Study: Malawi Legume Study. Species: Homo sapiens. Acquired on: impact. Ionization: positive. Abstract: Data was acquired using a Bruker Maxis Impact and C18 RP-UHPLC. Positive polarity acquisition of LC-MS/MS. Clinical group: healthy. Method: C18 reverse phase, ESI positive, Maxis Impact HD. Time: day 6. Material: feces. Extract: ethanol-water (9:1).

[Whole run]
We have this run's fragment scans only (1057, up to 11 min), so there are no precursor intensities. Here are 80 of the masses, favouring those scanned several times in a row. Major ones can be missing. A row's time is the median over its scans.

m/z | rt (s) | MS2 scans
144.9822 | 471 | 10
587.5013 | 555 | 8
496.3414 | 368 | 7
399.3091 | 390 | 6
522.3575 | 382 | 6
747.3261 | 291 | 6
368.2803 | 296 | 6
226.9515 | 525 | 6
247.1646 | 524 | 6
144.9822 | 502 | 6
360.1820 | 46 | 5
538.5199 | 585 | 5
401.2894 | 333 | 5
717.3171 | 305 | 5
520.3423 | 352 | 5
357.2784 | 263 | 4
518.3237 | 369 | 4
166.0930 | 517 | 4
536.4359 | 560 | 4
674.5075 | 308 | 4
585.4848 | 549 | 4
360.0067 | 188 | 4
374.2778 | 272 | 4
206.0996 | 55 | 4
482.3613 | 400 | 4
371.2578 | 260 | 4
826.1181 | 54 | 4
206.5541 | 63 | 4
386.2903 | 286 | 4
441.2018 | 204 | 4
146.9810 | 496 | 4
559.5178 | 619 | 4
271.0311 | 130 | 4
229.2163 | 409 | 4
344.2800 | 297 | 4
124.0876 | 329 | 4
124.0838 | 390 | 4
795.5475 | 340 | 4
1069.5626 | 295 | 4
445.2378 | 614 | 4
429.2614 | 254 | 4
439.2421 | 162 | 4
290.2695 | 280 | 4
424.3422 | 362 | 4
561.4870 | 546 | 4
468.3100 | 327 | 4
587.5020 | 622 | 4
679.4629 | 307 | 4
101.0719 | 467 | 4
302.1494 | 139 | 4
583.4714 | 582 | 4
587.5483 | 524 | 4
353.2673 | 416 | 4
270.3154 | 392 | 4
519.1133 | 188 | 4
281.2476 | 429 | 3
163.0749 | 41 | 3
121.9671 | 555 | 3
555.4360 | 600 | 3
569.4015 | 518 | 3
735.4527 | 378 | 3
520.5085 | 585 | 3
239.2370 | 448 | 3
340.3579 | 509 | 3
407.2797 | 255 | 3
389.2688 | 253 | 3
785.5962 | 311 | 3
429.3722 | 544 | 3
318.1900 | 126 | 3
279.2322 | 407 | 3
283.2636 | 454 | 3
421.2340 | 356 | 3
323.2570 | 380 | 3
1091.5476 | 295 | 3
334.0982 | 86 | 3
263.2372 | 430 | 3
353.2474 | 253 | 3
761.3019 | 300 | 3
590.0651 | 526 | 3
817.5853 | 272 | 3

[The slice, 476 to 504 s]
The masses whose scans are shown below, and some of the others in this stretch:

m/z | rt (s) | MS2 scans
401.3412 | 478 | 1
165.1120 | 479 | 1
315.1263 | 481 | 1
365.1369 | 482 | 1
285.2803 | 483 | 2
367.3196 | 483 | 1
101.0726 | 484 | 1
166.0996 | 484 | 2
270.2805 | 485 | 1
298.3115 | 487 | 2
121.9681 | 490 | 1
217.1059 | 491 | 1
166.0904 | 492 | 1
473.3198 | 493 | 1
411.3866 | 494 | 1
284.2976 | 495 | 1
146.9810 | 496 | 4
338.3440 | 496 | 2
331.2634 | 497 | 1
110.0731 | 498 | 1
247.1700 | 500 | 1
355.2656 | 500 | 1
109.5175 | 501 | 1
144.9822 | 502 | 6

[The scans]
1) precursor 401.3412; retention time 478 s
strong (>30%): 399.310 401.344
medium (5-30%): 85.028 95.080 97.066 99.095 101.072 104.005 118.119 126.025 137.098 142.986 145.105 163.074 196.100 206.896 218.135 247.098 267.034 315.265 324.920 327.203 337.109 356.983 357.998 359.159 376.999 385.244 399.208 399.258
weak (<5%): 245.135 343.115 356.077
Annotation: Tentative composition C27H45O2+. A better scan would help confirm this. Much of the strong signal is not assigned to this ion.

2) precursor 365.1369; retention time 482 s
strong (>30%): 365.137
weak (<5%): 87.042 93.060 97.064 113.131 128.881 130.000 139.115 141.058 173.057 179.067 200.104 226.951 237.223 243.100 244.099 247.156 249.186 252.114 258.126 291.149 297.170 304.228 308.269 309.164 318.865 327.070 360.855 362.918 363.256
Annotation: Tentative composition C20H22NaO5+. Another ion of the same compound would help confirm this.

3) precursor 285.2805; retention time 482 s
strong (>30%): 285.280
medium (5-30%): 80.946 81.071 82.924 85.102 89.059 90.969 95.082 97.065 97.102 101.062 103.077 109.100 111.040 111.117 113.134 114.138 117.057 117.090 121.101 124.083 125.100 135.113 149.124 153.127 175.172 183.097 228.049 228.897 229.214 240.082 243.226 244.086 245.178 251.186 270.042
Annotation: Tentative composition C18H37O2+.

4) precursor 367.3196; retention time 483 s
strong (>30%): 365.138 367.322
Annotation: Tentative composition C23H43O3+. A better scan would help confirm this. Much of the strong signal is not assigned to this ion.

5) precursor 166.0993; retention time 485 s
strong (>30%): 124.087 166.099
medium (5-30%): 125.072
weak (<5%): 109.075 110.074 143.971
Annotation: Ion C8H12N3O+, likely [M+H]+ of C8H11N3O; structure open. Class: Organonitrogen compounds.
Peak assignments:
109.075 C6H9N2+ loss of C2H3NO
124.087 C6H10N3+ loss of C2H2O
125.072 C6H9N2O+ loss of C2H3N
166.099 C8H12N3O+ (precursor)
Chance of each structure for C8H11N3O [M+H]+:
N-(4,6-dimethylpyrimidin-2-yl)acetamide, CC(=O)Nc1nc(C)cc(C)n1, p=0.05
N-(2,5-dimethylpyrimidin-4-yl)acetamide, CC(=O)Nc1nc(C)ncc1C (in silico), p=0.05
not listed, p=0.90

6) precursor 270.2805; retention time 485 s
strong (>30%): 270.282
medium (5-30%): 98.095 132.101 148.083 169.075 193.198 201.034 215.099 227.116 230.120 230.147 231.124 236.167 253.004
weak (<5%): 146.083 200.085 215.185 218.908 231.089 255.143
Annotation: Tentative composition C17H36NO+. A better scan would help confirm this.

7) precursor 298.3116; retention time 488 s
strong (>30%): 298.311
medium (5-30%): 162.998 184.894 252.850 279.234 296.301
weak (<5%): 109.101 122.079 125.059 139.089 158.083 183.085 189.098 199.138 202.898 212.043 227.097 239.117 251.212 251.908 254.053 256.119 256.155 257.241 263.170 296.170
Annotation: Tentative composition C19H40NO+. A better scan would help confirm this.

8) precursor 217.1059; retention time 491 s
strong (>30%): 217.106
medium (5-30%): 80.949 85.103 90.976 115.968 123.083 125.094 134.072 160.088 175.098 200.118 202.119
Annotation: Likely inorganic or metal-containing ion. A better scan would help confirm this.

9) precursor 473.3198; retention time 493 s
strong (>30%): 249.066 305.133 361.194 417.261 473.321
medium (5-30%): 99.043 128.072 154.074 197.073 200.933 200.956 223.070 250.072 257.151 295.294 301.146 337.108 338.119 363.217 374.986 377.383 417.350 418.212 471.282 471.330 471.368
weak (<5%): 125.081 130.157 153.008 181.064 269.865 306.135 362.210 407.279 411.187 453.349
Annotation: Ion C29H46O3P+, likely [M+H]+ of C29H45O3P; structure open. Class: Benzene and substituted derivatives. A better scan would help confirm this.
Peak assignments:
249.066 C13H14O3P+
305.133 C17H22O3P+
361.194 C21H30O3P+
473.321 C29H46O3P+ (precursor)
Chance of each structure for C29H45O3P [M+H]+:
bis(2,4-ditert-butylphenyl) methyl phosphite, COP(Oc1ccc(C(C)(C)C)cc1C(C)(C)C)Oc1ccc(C(C)(C)C)cc1C(C)(C)C, p=0.17
CC(C)(C)c1ccc(OP(C)(=O)Oc2ccc(C(C)(C)C)cc2C(C)(C)C)c(C(C)(C)C)c1, p=0.15
not listed, p=0.68

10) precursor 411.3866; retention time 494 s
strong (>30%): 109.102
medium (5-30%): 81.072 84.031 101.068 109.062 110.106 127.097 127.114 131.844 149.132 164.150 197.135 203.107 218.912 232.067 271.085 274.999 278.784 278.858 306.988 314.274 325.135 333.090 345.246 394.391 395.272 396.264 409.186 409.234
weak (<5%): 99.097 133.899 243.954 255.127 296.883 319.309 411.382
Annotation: Ion C26H51O3+, likely [M+H]+ of C26H50O3; structure open. A better scan would help confirm this.
Peak assignments:
109.102 C8H13+
149.132 C11H17+
411.382 C26H51O3+ (precursor)
Chance of each structure for C26H50O3 [M+H]+:
4-(oxolan-2-yl)butan-2-yl octadecanoate, CCCCCCCCCCCCCCCCCC(=O)OC(C)CCC1CCCO1, p=0.12
octyl (Z,12R)-12-hydroxyoctadec-9-enoate, CCCCCCCCOC(=O)CCCCCCCC=CCC(O)CCCCCC, p=0.03
not listed, p=0.85

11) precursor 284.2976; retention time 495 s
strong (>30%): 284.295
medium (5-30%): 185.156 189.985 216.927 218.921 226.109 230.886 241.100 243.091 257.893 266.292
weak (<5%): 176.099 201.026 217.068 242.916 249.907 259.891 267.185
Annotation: Tentative composition C18H38NO+. A better scan would help confirm this.

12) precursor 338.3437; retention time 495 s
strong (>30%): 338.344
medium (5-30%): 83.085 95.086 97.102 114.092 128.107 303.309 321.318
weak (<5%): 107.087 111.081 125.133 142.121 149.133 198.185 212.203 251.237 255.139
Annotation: Tentative composition C22H44NO+.
Peak assignments:
83.085 C6H11+
95.086 C7H11+
97.102 C7H13+
111.081 C7H11O+
114.092 C6H12NO+
125.133 C9H17+
128.107 C7H14NO+
149.133 C11H17+
198.185 C12H24NO+
251.237 C17H31O+ loss of C5H13N
338.344 C22H44NO+ (precursor)

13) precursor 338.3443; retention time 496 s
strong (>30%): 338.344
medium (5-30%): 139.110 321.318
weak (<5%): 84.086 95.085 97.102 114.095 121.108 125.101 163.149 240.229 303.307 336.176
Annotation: Tentative composition C22H44NO+.
Peak assignments:
95.085 C7H11+
97.102 C7H13+
139.110 C9H15O+
163.149 C12H19+
303.307 C22H39+ loss of H2O + NH3
321.318 C22H41O+ loss of NH3
338.344 C22H44NO+ (precursor)

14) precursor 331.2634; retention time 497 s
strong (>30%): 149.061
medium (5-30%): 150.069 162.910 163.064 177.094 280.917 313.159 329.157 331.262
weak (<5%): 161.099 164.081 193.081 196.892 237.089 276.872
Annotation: Tentative composition C22H35O2+.
Peak assignments:
149.061 C9H9O2+
331.262 C22H35O2+ (precursor)

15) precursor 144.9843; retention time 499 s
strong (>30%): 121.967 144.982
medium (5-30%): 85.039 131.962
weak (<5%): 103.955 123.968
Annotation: Tentative composition C5H2N2NaS+. A better scan would help confirm this. Much of the strong signal is not assigned to this ion.

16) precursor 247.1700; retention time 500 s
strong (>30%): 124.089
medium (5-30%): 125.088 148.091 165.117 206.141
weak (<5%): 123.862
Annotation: Tentative composition C16H23O2+. A better scan would help confirm this.

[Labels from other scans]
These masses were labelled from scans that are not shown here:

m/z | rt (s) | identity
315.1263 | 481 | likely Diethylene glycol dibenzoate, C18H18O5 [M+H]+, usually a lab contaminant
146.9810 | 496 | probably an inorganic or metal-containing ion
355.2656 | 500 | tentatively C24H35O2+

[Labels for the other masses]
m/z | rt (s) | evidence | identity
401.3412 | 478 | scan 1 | tentatively C27H45O2+ (the spectrum may be mixed)
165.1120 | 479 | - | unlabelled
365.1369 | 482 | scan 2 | tentatively C20H22NaO5+
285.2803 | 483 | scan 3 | tentatively C18H37O2+
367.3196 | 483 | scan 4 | tentatively C23H43O3+ (the spectrum may be mixed)
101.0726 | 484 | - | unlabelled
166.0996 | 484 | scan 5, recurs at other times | probably C8H11N3O [M+H]+ (perhaps background, or a peak's tail)
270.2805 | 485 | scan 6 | tentatively C17H36NO+
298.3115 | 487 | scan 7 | tentatively C19H40NO+
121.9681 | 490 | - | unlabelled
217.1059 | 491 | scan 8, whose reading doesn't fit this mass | unlabelled
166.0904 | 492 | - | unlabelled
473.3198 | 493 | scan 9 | probably C29H45O3P [M+H]+
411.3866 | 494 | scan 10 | probably C26H50O3 [M+H]+
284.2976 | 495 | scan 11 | tentatively C18H38NO+
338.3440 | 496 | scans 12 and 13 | tentatively C22H44NO+
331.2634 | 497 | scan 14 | tentatively C22H35O2+
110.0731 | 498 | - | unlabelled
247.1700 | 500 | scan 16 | tentatively C16H23O2+
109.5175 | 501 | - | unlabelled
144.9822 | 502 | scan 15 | tentatively C5H2N2NaS+ (the spectrum may be mixed)